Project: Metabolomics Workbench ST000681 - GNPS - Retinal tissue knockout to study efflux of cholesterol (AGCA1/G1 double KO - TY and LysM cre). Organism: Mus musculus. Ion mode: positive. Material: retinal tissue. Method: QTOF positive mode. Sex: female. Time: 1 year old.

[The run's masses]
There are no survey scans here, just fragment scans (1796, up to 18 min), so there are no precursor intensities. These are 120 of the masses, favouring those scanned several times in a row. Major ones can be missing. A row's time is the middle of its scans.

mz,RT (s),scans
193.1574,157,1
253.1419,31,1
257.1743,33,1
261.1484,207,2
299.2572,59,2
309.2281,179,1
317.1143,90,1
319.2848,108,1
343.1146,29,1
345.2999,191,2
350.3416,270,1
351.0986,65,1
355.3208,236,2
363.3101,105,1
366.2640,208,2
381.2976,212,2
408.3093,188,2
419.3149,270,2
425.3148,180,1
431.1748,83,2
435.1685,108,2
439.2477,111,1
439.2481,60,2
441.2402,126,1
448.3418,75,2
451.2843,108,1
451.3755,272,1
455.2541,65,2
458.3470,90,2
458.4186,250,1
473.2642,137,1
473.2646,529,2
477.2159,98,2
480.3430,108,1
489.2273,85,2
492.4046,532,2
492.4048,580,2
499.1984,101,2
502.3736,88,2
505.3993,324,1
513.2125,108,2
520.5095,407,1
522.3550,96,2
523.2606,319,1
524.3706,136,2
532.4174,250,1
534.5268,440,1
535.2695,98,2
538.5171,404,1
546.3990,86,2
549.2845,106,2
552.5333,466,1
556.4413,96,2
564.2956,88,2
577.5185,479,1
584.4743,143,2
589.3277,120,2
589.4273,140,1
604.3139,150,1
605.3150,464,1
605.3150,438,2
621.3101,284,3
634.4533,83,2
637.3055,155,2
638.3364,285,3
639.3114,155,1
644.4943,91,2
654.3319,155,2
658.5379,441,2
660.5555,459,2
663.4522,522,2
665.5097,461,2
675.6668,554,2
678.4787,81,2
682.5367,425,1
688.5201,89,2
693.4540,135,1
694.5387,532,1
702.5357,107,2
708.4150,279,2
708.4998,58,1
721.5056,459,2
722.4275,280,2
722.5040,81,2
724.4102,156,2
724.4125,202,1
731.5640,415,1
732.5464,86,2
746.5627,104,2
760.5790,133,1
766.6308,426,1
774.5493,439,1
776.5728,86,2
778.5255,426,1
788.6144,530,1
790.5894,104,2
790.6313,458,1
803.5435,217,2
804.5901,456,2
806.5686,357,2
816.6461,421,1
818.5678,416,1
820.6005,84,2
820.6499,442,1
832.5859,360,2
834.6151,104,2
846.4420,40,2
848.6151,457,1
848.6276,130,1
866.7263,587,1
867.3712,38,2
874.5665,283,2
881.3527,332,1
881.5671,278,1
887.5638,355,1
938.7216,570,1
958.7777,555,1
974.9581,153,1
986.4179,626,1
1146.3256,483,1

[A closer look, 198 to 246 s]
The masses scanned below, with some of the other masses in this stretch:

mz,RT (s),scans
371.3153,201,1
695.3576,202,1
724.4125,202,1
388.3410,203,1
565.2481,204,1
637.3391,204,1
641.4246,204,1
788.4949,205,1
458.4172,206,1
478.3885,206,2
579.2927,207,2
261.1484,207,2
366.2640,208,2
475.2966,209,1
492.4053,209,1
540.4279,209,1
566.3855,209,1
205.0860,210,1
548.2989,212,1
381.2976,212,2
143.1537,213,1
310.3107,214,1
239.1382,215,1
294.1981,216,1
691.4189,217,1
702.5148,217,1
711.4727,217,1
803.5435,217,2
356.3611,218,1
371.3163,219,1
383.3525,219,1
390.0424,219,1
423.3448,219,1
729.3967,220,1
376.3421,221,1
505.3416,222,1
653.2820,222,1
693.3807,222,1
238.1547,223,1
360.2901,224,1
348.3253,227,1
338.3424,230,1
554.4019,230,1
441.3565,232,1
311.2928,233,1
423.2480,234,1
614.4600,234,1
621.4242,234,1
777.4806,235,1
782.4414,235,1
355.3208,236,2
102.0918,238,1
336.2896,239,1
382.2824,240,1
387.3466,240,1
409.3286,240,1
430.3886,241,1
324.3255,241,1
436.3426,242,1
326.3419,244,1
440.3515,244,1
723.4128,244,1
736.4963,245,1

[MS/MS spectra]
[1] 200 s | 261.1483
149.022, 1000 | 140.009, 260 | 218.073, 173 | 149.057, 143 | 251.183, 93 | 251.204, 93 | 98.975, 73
Tentative composition C16H21O3+. A better scan would help confirm this. Much of the strong signal is not assigned to this ion.

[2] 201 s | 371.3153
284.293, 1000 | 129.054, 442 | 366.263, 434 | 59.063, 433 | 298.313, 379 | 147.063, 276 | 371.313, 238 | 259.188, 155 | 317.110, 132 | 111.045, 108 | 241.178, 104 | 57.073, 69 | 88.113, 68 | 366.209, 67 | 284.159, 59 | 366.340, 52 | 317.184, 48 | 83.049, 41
Composition C22H43O4+; not identified further. A better scan would help confirm this.

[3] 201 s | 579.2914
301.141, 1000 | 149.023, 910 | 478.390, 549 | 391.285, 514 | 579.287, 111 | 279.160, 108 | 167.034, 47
Composition C32H44NaO8+; not identified further. Class: Benzene and substituted derivatives.
Annotated peaks:
- 579.287 = C32H44NaO8+ (precursor)
- 391.285 = C24H39O4+
- 301.141 = C16H22NaO4+
- 279.160 = C16H23O4+
- 167.034 = C8H7O4+
- 149.023 = C8H5O3+

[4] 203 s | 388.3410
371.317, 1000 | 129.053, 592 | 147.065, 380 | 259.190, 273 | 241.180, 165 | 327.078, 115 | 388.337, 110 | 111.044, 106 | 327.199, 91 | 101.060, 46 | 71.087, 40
Tentatively Di(2-ethylhexyl) adipate, CCCCC(CC)COC(=O)CCCCC(=O)OCC(CC)CCCC (C22H42O4, [M+NH4]+). Class: Fatty Acyls. A better scan would help confirm this.
Ranked candidates for C22H42O4 [M+NH4]+:
- Di(2-ethylhexyl) adipate, CCCCC(CC)COC(=O)CCCCC(=O)OCC(CC)CCCC: 0.54
- Dioctyl adipate, CCCCCCCCOC(=O)CCCCC(=O)OCCCCCCCC: 0.13
- none of these: 0.33
Annotated peaks:
- 388.337 = C22H46NO4+ (precursor)
- 371.317 = C22H43O4+ (NH3 lost)
- 259.190 = C14H27O4+
- 147.065 = C6H11O4+
- 111.044 = C6H7O2+
- 101.060 = C5H9O2+

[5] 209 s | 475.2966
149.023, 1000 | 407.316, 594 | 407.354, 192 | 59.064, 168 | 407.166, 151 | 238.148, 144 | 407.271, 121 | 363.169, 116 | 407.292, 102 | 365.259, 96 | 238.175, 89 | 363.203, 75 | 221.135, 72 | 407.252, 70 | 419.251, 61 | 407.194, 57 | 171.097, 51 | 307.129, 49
Tentative composition C28H44O4P+.

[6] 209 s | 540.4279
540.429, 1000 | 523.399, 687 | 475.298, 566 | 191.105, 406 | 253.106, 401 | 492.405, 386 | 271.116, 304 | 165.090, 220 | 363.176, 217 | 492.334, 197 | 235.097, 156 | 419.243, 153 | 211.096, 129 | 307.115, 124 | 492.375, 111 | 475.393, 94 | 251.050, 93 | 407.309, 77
Neutral losses: NH3 to 523.399.

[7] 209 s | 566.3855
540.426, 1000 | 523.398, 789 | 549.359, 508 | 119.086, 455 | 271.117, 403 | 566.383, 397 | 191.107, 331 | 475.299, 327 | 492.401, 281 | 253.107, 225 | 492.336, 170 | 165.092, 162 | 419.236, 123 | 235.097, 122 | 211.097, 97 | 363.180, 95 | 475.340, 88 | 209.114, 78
Neutral losses: NH3 to 549.359. By mass alone: 165.092 C10H13O2+, 119.086 C9H11+.

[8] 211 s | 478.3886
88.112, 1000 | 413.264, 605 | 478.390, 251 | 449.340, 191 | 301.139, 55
Tentative composition C29H52NO4+. A better scan would help confirm this.
Annotated peaks:
- 478.390 = C29H52NO4+ (precursor)
- 88.112 = C5H14N+

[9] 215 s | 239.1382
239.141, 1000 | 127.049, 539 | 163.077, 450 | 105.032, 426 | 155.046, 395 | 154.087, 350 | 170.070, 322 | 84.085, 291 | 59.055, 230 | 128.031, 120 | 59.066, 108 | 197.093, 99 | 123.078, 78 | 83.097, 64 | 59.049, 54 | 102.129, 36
By mass alone: 154.087 C8H12NO2+, 59.049 C3H7O+.

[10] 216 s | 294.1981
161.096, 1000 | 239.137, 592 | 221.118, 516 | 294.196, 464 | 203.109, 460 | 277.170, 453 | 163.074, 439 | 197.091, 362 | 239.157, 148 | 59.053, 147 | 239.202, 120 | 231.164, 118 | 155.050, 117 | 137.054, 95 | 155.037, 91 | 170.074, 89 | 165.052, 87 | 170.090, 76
Neutral losses: NH3 to 277.170.

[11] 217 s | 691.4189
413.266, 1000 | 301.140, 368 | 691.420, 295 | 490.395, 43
Tentative composition C40H60NaO8+.
Annotated peaks:
- 691.420 = C40H60NaO8+ (precursor)
- 301.140 = C16H22NaO4+

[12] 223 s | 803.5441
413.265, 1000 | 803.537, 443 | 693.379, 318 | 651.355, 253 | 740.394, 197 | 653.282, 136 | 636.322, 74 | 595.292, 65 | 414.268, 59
Composition C48H76NaO8+; not identified further.
Annotated peaks:
- 803.537 = C48H76NaO8+ (precursor)
- 413.265 = C24H38NaO4+

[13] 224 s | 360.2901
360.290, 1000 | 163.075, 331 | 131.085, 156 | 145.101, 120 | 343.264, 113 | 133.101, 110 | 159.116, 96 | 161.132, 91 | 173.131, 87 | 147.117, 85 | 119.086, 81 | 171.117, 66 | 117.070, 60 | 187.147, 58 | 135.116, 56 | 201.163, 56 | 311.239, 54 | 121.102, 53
Tentative composition C23H38NO2+.
Annotated peaks:
- 360.290 = C23H38NO2+ (precursor)
- 343.264 = C23H35O2+ (NH3 lost)
- 201.163 = C15H21+
- 187.147 = C14H19+
- 171.117 = C13H15+
- 163.075 = C10H11O2+
- 161.132 = C12H17+
- 159.116 = C12H15+
- 147.117 = C11H15+
- 145.101 = C11H13+
- 135.116 = C10H15+
- 133.101 = C10H13+
- 131.085 = C10H11+
- 119.086 = C9H11+
- 117.070 = C9H9+

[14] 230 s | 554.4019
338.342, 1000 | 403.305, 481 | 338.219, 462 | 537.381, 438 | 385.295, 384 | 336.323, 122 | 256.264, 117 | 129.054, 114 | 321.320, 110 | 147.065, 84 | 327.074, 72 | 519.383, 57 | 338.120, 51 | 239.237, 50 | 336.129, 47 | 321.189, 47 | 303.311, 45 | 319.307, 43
Candidate ion formulas, none certain: C29H57NNaO7+ 0.09.

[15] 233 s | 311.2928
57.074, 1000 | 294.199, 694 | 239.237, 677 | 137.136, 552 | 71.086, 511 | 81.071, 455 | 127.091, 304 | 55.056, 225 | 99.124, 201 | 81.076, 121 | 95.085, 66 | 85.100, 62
By mass alone: 95.085 C7H11+, 85.100 C6H13+, 71.086 C5H11+.

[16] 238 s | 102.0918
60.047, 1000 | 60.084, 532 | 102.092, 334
Tentative composition C5H12NO+. Much of the strong signal is not assigned to this ion.

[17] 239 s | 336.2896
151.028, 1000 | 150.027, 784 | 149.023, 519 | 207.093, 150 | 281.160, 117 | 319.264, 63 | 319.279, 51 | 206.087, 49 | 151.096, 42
Tentative composition C21H38NO2+. Much of the strong signal is not assigned to this ion.

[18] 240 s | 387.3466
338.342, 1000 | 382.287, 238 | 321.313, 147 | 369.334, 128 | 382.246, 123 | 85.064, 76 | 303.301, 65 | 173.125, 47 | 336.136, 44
Tentative composition C23H47O4+.

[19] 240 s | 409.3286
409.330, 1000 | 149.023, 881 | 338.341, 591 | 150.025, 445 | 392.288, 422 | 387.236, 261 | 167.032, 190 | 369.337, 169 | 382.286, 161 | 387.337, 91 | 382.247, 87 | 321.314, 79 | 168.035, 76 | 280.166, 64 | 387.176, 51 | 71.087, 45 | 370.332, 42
Tentative composition C23H46NaO4+. This ion alone may not settle the call.

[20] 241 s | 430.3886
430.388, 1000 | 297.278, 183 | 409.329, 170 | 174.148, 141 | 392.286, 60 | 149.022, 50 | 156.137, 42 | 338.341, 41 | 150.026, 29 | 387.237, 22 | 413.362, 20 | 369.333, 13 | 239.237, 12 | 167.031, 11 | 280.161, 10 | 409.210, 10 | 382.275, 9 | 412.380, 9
Tentative composition C25H52NO4+. A better scan would help confirm this.
Annotated peaks:
- 430.388 = C25H52NO4+ (precursor)
- 413.362 = C25H49O4+ (NH3 lost)
- 412.380 = C25H50NO3+ (H2O lost)
- 338.341 = C22H44NO+ (C3H8O3 lost)
- 297.278 = C19H37O2+
- 239.237 = C16H31O+
- 174.148 = C9H20NO2+

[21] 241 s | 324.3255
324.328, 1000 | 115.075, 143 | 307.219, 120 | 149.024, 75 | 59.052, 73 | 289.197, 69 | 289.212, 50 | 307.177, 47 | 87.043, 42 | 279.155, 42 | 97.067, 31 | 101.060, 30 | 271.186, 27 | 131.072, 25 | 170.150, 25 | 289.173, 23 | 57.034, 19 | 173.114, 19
By mass alone: 115.075 C6H11O2+, 101.060 C5H9O2+, 57.034 C3H5O+.

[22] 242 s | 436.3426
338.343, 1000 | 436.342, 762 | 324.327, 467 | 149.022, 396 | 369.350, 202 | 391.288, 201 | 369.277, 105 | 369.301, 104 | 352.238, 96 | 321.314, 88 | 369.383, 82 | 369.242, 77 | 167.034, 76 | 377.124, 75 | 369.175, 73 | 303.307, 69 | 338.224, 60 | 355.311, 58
Tentative composition C26H46NO4+.

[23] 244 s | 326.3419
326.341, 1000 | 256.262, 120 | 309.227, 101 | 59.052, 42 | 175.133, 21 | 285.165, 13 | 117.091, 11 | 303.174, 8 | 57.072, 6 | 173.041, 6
C21H44NO+; most likely C21H43NO as [M+H]+. No structure assigned.

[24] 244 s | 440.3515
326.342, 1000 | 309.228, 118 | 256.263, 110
Candidate ion formulas, none certain: C29H46NO2+ 0.60. Top candidate: [M+H]+ of C29H45NO2.

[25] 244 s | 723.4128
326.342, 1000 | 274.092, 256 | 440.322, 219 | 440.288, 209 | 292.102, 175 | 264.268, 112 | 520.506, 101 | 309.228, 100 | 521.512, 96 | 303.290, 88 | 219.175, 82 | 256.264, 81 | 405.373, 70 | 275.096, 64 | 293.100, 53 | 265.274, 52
Unknown.

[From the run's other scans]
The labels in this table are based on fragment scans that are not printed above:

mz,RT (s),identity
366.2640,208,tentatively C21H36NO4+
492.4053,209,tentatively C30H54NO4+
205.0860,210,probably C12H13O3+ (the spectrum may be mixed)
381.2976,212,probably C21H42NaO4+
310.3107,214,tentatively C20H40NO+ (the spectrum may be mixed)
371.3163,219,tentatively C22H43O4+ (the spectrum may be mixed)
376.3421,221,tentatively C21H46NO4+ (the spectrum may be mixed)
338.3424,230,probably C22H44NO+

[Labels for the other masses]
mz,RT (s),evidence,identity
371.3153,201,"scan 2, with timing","probably [M+H]+ of the molecule that gives 388.3410 (tentatively Di(2-ethylhexyl) adipate), usually a lab contaminant"
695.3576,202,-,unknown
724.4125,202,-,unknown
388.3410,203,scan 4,"tentatively Di(2-ethylhexyl) adipate, C22H42O4 [M+NH4]+, usually a lab contaminant"
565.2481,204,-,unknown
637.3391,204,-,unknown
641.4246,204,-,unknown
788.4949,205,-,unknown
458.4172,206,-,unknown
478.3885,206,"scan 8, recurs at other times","tentatively C29H52NO4+ (perhaps background, or a peak's tail)"
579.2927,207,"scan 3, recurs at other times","C32H44NaO8+ (perhaps background, or a peak's tail)"
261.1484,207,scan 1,tentatively C16H21O3+ (the spectrum may be mixed)
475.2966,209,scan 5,tentatively C28H44O4P+
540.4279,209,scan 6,unknown
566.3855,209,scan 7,unknown
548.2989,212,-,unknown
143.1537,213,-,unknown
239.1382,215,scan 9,unknown
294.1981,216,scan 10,unknown
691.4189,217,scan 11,tentatively C40H60NaO8+
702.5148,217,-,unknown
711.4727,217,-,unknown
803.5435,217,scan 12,C48H76NaO8+
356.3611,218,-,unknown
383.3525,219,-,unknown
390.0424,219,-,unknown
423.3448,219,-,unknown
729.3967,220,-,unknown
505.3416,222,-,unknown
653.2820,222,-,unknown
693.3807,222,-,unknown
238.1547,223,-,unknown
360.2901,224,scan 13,tentatively C23H38NO2+
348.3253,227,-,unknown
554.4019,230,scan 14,unknown
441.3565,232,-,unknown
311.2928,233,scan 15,unknown
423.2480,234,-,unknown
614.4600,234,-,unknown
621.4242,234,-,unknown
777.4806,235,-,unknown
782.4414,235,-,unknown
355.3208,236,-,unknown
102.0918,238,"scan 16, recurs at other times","tentatively C5H12NO+ (the spectrum may be mixed) (perhaps background, or a peak's tail)"
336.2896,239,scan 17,tentatively C21H38NO2+ (the spectrum may be mixed)
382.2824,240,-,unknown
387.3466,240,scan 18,tentatively C23H47O4+
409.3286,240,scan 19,tentatively C23H46NaO4+
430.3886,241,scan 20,tentatively C25H52NO4+
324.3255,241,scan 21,unknown
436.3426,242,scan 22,tentatively C26H46NO4+
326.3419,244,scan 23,probably C21H43NO [M+H]+
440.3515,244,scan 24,unknown
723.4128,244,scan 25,unknown
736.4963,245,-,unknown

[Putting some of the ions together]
- At 203 s, 2 masses probably come from one molecule, tentatively Di(2-ethylhexyl) adipate (C22H42O4), usually a lab contaminant: 388.3410 [M+NH4]+ and 371.3153 [M+H]+.